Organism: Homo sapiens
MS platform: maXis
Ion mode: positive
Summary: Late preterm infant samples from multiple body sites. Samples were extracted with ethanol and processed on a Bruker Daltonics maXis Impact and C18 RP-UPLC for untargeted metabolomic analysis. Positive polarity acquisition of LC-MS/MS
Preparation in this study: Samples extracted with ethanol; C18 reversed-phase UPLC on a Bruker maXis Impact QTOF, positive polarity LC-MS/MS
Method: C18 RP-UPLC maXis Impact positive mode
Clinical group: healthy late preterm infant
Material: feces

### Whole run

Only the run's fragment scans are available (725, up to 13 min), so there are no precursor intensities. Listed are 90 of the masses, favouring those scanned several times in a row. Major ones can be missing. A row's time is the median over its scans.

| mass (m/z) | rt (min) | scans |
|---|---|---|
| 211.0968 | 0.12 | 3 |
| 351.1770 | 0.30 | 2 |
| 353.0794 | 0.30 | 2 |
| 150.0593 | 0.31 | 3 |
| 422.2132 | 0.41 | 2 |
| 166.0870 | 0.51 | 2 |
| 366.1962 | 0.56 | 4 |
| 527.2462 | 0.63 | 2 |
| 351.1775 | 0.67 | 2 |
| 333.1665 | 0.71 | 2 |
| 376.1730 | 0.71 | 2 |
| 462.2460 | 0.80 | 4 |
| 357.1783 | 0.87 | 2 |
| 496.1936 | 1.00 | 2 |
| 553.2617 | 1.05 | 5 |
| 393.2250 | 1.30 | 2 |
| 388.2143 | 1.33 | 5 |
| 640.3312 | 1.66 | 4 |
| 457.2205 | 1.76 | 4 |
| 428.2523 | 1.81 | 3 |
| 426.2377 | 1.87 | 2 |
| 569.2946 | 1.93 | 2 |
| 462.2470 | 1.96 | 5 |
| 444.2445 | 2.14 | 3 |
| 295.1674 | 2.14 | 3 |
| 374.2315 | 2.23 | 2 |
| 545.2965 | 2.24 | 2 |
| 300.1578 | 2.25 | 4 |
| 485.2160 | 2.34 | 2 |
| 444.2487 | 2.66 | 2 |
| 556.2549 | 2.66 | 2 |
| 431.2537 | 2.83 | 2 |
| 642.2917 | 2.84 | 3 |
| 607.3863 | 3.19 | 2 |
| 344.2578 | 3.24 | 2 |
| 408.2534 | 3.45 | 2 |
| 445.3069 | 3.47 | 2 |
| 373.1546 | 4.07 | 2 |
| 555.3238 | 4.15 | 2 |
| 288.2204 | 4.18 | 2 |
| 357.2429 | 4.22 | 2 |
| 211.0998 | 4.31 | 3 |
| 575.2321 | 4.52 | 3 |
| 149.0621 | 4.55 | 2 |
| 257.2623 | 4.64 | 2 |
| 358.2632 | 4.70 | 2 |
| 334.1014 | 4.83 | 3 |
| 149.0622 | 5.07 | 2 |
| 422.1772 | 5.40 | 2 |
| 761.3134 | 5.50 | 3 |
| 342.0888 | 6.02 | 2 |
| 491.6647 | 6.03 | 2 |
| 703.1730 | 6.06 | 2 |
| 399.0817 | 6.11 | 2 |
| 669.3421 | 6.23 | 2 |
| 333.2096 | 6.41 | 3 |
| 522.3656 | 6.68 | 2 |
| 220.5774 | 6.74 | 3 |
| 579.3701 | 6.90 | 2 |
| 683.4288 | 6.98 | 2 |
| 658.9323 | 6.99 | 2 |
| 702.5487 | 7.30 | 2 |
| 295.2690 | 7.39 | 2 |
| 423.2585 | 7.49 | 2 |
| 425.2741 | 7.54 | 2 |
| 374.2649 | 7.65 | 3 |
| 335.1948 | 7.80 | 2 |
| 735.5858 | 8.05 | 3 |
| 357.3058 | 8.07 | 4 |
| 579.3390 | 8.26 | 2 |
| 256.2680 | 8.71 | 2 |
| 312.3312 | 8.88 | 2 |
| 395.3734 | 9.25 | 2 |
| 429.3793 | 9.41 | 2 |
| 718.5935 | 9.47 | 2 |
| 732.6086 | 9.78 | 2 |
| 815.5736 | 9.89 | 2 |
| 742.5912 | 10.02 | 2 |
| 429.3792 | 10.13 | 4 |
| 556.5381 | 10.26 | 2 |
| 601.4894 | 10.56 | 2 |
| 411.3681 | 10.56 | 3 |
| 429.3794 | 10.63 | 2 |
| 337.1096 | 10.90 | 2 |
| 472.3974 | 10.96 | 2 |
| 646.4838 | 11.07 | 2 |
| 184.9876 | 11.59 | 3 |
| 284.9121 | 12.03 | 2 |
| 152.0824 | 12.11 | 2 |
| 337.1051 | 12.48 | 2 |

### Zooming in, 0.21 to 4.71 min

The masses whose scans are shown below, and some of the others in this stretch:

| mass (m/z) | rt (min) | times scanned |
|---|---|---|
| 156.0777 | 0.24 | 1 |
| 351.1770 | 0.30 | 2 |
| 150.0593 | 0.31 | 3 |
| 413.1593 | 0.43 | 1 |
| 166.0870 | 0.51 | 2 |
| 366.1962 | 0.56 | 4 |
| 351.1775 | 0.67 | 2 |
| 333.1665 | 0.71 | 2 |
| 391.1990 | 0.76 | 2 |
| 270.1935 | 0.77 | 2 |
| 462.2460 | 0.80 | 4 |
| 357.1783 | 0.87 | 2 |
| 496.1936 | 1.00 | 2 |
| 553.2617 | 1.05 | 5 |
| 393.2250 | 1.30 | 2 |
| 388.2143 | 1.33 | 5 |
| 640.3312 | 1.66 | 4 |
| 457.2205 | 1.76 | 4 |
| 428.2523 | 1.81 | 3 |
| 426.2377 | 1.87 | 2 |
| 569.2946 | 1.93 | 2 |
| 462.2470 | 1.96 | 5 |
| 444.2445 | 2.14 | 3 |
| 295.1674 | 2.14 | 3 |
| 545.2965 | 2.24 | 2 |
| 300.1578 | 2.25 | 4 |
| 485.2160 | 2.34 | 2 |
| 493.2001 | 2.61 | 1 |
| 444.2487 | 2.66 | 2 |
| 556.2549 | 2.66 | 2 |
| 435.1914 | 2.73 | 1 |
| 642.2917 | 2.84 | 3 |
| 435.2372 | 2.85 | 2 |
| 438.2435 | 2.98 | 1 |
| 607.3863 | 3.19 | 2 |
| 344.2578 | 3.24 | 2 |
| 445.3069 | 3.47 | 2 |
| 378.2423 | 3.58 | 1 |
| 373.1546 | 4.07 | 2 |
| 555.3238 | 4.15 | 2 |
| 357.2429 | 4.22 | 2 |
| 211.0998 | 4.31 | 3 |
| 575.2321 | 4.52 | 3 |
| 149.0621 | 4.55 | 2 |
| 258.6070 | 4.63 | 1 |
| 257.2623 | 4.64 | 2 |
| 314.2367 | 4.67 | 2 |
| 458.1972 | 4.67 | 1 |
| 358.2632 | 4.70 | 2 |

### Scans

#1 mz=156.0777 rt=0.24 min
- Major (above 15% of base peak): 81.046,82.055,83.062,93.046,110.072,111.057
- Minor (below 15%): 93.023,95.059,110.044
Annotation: [M+H]+, C6H9N3O2, NC(Cc1cnc[nH]1)C(=O)O, histidine [level 2]. (Organic acids and derivatives > Carboxylic acids and derivatives).
Peak assignments:
- m/z 81.046 C4H5N2+ (piece *Cc1cnc[nH]1)
- m/z 83.062 C4H7N2+ (piece *Cc1cnc[nH]1)
- m/z 93.046 C5H5N2+
- m/z 110.072 C5H8N3+ histidine immonium
- m/z 111.057 C5H7N2O+

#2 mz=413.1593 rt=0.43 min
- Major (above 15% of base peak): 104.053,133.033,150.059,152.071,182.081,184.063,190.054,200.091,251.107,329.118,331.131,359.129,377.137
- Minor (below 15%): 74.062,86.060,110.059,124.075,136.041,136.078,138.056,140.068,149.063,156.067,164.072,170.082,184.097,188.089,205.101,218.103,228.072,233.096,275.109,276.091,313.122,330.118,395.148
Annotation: Precursor loses 2 H2O to 377.137, 3 H2O to 359.129, C6H10O5 to 251.107, C6H12O6 to 233.096. Fragments with one fitting formula: 86.060 C4H8NO+.

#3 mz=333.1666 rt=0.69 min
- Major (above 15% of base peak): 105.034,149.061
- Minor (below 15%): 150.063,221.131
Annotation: Composition C14H25N2O7+; not identified further. This ion alone may not settle the call. (p = 0.93).
Peak assignments:
- m/z 105.034 C7H5O+
- m/z 149.061 C9H9O2+
- m/z 221.131 C12H17N2O2+

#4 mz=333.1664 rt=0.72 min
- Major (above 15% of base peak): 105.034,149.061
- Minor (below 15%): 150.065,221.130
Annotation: Composition C14H25N2O7+; not identified further. This ion alone may not settle the call. (p = 0.94).
Peak assignments:
- m/z 105.034 C7H5O+
- m/z 149.061 C9H9O2+
- m/z 221.130 C12H17N2O2+

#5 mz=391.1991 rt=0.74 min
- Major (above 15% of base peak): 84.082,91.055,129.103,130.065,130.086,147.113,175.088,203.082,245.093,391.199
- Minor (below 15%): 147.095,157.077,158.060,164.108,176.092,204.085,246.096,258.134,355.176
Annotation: Ion C19H27N4O5+, likely [M+H]+ of C19H26N4O5; structure open. (p = 0.97). Class: Carboxylic acids and derivatives.
Ranked candidates for C19H26N4O5 [M+H]+:
- NCCCCC(NC(=O)CC1NC(=O)C(Cc2ccccc2)NC1=O)C(=O)O (in silico), p=0.19
- not listed, p=0.81
Peak assignments:
- m/z 84.082 C5H10N+
- m/z 91.055 C7H7+
- m/z 129.103 C6H13N2O+
- m/z 130.065 C9H8N+
- m/z 130.086 C6H12NO2+
- m/z 147.113 C6H15N2O2+
- m/z 157.077 C10H9N2+
- m/z 158.060 C10H8NO+
- m/z 164.108 C10H14NO+
- m/z 175.088 C10H11N2O+
- m/z 203.082 C11H11N2O2+
- m/z 245.093 C13H13N2O3+
- m/z 258.134 C12H20NO5+
- m/z 355.176 C19H23N4O3+
- m/z 391.199 C19H27N4O5+ (precursor)

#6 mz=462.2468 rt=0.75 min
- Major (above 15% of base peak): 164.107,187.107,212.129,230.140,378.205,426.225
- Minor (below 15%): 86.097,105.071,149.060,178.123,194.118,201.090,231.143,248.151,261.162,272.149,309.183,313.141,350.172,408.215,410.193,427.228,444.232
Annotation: Ion C20H36N3O9+, likely [M+H]+ of C20H35N3O9; structure open. (p = 0.95).
Ranked candidates for C20H35N3O9 [M+H]+:
- CCC(C)C(NCC(=O)C(O)C(O)C(O)CO)C(=O)N1CCCC1C(=O)NC(C)C(=O)O (in silico), p=0.09
- CC(C)CC(NCC(=O)C(O)C(O)C(O)CO)C(=O)N1CCCC1C(=O)NC(C)C(=O)O (in silico), p=0.09
- not listed, p=0.82
Peak assignments:
- m/z 86.097 C5H12N+
- m/z 105.071 C8H9+
- m/z 149.060 C9H9O2+
- m/z 164.107 C10H14NO+
- m/z 178.123 C11H16NO+
- m/z 187.107 C8H15N2O3+
- m/z 194.118 C11H16NO2+
- m/z 212.129 C11H18NO3+
- m/z 230.140 C11H20NO4+
- m/z 248.151 C11H22NO5+
- m/z 272.149 C13H22NO5+
- m/z 309.183 C16H25N2O4+
- m/z 350.172 C17H24N3O5+
- m/z 378.205 C19H28N3O5+
- m/z 408.215 C20H30N3O6+
- m/z 410.193 C19H28N3O7+
- m/z 426.225 C20H32N3O7+
- m/z 444.232 C20H34N3O8+

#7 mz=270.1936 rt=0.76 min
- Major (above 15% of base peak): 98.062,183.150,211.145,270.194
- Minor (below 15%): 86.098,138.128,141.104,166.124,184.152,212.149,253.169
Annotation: Ion C12H24N5O2+, likely [M+H]+ of C12H23N5O2; structure open. (p = 0.97). Class: Carboxylic acids and derivatives.
Ranked candidates for C12H23N5O2 [M+H]+:
- cyclo(L-Leu-Arg), CC(C)CC1NC(=O)C(CCCNC(=N)N)NC1=O, p=0.44
- CCC(C)C1NC(=O)C(CCCNC(=N)N)NC1=O (in silico), p=0.07
- not listed, p=0.49
Peak assignments:
- m/z 86.098 C5H12N+
- m/z 98.062 C5H8NO+
- m/z 138.128 C9H16N+
- m/z 141.104 C7H13N2O+
- m/z 166.124 C10H16NO+
- m/z 183.150 C10H19N2O+
- m/z 211.145 C11H19N2O2+
- m/z 253.169 C12H21N4O2+
- m/z 270.194 C12H24N5O2+ (precursor)

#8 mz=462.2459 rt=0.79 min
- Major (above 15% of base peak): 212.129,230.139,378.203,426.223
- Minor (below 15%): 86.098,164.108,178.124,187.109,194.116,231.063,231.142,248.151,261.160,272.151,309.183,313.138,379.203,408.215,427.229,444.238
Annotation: Ion C20H36N3O9+, likely [M+H]+ of C20H35N3O9; structure open. (p = 0.95). Class: Carboxylic acids and derivatives.
Ranked candidates for C20H35N3O9 [M+H]+:
- CCC(C)C(NCC(=O)C(O)C(O)C(O)CO)C(=O)N1CCCC1C(=O)NC(C)C(=O)O (in silico), p=0.09
- CC(C)CC(NCC(=O)C(O)C(O)C(O)CO)C(=O)N1CCCC1C(=O)NC(C)C(=O)O (in silico), p=0.09
- not listed, p=0.82
Peak assignments:
- m/z 86.098 C5H12N+
- m/z 164.108 C10H14NO+
- m/z 178.124 C11H16NO+
- m/z 187.109 C8H15N2O3+
- m/z 212.129 C11H18NO3+
- m/z 230.139 C11H20NO4+
- m/z 248.151 C11H22NO5+
- m/z 272.151 C13H22NO5+
- m/z 309.183 C16H25N2O4+
- m/z 378.203 C19H28N3O5+
- m/z 408.215 C20H30N3O6+
- m/z 426.223 C20H32N3O7+
- m/z 444.238 C20H34N3O8+

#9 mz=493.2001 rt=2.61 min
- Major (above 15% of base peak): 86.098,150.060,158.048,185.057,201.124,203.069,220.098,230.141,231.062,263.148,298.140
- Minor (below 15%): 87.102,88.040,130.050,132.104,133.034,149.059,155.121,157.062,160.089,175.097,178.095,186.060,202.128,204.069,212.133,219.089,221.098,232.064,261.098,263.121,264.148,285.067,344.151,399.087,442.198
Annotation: Ion C19H33N4O9S+, likely [M+H]+ of C19H32N4O9S; structure open. (p = 0.96).
Ranked candidates for C19H32N4O9S [M+H]+:
- CSCCC(NC(=O)C(CC(C)C)NC(=O)C(CC(=O)O)NC(=O)C(N)CC(=O)O)C(=O)O (in silico), p=0.07
- CCC(C)C(NC(=O)C(CC(=O)O)NC(=O)C(N)CC(=O)O)C(=O)NC(CCSC)C(=O)O (in silico), p=0.05
- not listed, p=0.88
Peak assignments:
- m/z 86.098 C5H12N+
- m/z 88.040 C3H6NO2+
- m/z 130.050 C5H8NO3+
- m/z 149.059 C9H9O2+
- m/z 150.060 C5H12NO2S+
- m/z 157.062 C6H9N2O3+
- m/z 185.057 C7H9N2O4+
- m/z 201.124 C9H17N2O3+
- m/z 220.098 C12H14NO3+
- m/z 230.141 C11H20NO4+
- m/z 264.148 C17H18N3+

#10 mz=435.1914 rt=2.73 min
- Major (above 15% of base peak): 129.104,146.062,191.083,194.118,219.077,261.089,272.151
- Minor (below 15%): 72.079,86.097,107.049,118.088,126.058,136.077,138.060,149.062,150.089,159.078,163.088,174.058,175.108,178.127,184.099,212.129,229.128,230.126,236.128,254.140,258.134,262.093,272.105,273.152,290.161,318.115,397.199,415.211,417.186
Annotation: Fragments with one fitting formula: 129.104 C6H13N2O+, 118.088 C5H12NO2+, 86.097 C5H12N+. Candidate ion formulas, none certain: C25H27N2O5+, score 0.13.

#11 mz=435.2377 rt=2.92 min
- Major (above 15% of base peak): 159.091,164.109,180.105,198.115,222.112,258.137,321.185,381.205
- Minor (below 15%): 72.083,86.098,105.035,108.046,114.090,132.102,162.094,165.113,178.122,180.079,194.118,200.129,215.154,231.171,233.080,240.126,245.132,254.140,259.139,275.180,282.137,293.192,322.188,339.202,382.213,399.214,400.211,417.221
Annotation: Ion C19H35N2O9+, likely [M+H]+ of C19H34N2O9; structure open. (p = 0.91).
Peak assignments:
- m/z 86.098 C5H12N+
- m/z 105.035 C7H5O+
- m/z 108.046 C6H6NO+
- m/z 114.090 C6H12NO+
- m/z 132.102 C6H14NO2+
- m/z 159.091 C10H11N2+
- m/z 164.109 C10H14NO+
- m/z 178.122 C11H16NO+
- m/z 194.118 C11H16NO2+
- m/z 200.129 C10H18NO3+
- m/z 215.154 C14H19N2+
- m/z 222.112 C12H16NO3+
- m/z 231.171 C11H23N2O3+
- m/z 233.080 C13H13O4+
- m/z 240.126 C12H18NO4+
- m/z 254.140 C13H20NO4+
- m/z 258.137 C12H20NO5+
- m/z 321.185 C17H25N2O4+
- m/z 339.202 C15H31O8+
- m/z 381.205 C19H29N2O6+
- m/z 399.214 C19H31N2O7+
- m/z 417.221 C19H33N2O8+

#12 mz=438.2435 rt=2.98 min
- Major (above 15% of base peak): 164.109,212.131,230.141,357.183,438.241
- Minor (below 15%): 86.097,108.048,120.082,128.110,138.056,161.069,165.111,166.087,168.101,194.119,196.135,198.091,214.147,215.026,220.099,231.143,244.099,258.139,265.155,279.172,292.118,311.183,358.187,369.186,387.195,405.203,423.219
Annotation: Ion formula probably C25H32N3O4+. (p = 0.53).
Peak assignments:
- m/z 86.097 C5H12N+
- m/z 120.082 C8H10N+
- m/z 138.056 C7H8NO2+
- m/z 164.109 C10H14NO+
- m/z 166.087 C9H12NO2+
- m/z 168.101 C9H14NO2+
- m/z 194.119 C11H16NO2+
- m/z 196.135 C11H18NO2+
- m/z 198.091 C13H12NO+
- m/z 220.099 C12H14NO3+
- m/z 230.141 C11H20NO4+
- m/z 265.155 C14H21N2O3+
- m/z 438.241 C25H32N3O4+ (precursor)

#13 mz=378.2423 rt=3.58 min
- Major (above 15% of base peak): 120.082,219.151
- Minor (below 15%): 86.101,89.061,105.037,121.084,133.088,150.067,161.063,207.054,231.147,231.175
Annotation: Ion C20H32N3O4+, likely [M+H]+ of C20H31N3O4; structure open. A better scan would help confirm this. (p = 0.74).
Ranked candidates for C20H31N3O4 [M+H]+:
- Phe-Ile-Val, CCC(C)C(NC(=O)C(N)Cc1ccccc1)C(=O)NC(C(=O)O)C(C)C, p=0.08
- Phe-Val-Ile, CCC(C)C(NC(=O)C(NC(=O)C(N)Cc1ccccc1)C(C)C)C(=O)O, p=0.07
- Phe-Leu-Val, CC(C)CC(NC(=O)C(N)Cc1ccccc1)C(=O)NC(C(=O)O)C(C)C, p=0.06
- Phe-Val-Leu, CC(C)CC(NC(=O)C(NC(=O)C(N)Cc1ccccc1)C(C)C)C(=O)O, p=0.05
- Val-Phe-Leu, CC(C)CC(NC(=O)C(Cc1ccccc1)NC(=O)C(N)C(C)C)C(=O)O, p=0.04
- not listed, p=0.70
Peak assignments:
- m/z 120.082 C8H10N+
- m/z 150.067 C7H8N3O+
- m/z 207.054 C13H7N2O+
- m/z 219.151 C13H19N2O+
- m/z 231.175 C16H23O+

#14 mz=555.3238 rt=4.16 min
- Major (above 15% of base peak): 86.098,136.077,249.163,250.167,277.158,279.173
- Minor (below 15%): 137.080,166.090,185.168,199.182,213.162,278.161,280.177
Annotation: Ion C30H43N4O6+, likely [M+H]+ of C30H42N4O6; structure open. (p = 1.00). Class: Polypeptides.
Peak assignments:
- m/z 86.098 C5H12N+
- m/z 136.077 C8H10NO+
- m/z 199.182 C11H23N2O+

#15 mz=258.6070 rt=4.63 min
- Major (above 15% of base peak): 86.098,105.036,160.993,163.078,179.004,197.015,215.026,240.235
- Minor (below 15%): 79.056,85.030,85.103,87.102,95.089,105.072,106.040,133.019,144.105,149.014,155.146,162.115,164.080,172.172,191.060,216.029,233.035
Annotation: Not annotated.

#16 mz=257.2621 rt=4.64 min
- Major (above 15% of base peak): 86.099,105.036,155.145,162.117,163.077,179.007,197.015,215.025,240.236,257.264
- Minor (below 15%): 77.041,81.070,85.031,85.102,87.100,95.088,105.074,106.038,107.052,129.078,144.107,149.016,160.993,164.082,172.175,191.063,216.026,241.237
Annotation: Ion formula probably C15H33N2O+. A better scan would help confirm this. Much of the strong signal is not assigned to this ion.

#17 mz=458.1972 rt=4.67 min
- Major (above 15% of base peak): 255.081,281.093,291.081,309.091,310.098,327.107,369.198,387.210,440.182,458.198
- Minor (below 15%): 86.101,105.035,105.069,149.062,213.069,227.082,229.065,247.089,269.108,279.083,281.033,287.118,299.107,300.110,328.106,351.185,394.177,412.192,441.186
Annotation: Ion formula probably C20H32N3O7S+. (p = 0.57).
Peak assignments:
- m/z 105.069 C8H9+
- m/z 227.082 C13H11N2O2+
- m/z 255.081 C11H15N2O3S+
- m/z 287.118 C10H23O7S+
- m/z 309.091 C14H17N2O4S+
- m/z 327.107 C19H19O3S+
- m/z 387.210 C18H31N2O7+
- m/z 412.192 C19H30N3O5S+
- m/z 440.182 C20H30N3O6S+
- m/z 458.198 C20H32N3O7S+ (precursor)

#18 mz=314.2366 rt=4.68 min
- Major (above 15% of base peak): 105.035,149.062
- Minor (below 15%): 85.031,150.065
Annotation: Ion formula probably C17H32NO4+. A better scan would help confirm this. Much of the strong signal is not assigned to this ion.

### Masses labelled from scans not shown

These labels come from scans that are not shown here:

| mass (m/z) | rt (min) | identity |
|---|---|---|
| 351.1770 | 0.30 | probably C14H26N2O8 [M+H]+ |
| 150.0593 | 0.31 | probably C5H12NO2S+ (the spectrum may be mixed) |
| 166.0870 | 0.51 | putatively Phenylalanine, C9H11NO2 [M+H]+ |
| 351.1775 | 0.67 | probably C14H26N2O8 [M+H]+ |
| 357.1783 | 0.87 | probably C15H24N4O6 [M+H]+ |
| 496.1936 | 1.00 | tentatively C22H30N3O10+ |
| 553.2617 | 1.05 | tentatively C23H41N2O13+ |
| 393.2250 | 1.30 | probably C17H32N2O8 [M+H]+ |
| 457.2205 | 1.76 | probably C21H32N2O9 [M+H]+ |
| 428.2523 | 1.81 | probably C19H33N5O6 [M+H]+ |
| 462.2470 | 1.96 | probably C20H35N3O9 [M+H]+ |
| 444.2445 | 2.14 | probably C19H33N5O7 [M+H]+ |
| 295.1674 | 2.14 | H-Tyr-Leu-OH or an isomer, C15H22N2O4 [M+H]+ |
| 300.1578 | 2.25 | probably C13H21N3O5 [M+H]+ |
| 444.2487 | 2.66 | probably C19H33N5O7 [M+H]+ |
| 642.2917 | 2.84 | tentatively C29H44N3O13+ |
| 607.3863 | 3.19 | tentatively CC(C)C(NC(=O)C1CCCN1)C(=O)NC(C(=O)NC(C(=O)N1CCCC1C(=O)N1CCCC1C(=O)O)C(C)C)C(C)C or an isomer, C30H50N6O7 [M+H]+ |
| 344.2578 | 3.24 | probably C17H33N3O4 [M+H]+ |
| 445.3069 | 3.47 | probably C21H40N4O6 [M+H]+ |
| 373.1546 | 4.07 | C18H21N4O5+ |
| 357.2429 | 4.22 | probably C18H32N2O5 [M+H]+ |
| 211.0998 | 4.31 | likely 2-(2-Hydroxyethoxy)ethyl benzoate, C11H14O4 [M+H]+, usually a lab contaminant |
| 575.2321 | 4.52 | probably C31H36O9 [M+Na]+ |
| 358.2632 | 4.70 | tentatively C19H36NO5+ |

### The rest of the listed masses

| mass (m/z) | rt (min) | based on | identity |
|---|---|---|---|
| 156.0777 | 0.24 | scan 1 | putatively histidine, C6H9N3O2 [M+H]+ |
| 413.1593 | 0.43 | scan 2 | unlabelled |
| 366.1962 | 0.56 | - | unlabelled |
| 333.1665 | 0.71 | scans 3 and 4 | probably C14H25N2O7+ |
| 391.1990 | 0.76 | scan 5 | probably C19H26N4O5 [M+H]+ |
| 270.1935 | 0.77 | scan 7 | probably C12H23N5O2 [M+H]+ |
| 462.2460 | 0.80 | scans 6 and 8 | probably C20H35N3O9 [M+H]+ |
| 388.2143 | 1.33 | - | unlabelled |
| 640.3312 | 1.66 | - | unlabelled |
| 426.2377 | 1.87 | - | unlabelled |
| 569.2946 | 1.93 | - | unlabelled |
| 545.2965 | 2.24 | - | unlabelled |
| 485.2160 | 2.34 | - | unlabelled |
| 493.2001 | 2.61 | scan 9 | probably C19H32N4O9S [M+H]+ |
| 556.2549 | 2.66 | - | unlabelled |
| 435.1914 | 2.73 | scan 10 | unlabelled |
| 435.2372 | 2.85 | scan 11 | probably C19H34N2O9 [M+H]+ |
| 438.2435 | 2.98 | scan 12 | tentatively C25H32N3O4+ |
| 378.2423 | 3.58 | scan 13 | probably C20H31N3O4 [M+H]+ |
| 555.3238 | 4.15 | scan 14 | probably C30H42N4O6 [M+H]+ |
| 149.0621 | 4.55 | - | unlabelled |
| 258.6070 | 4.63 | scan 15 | unlabelled |
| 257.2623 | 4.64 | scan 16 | tentatively C15H33N2O+ (the spectrum may be mixed) |
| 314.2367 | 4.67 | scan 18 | tentatively C17H32NO4+ (the spectrum may be mixed) |
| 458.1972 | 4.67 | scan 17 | tentatively C20H32N3O7S+ |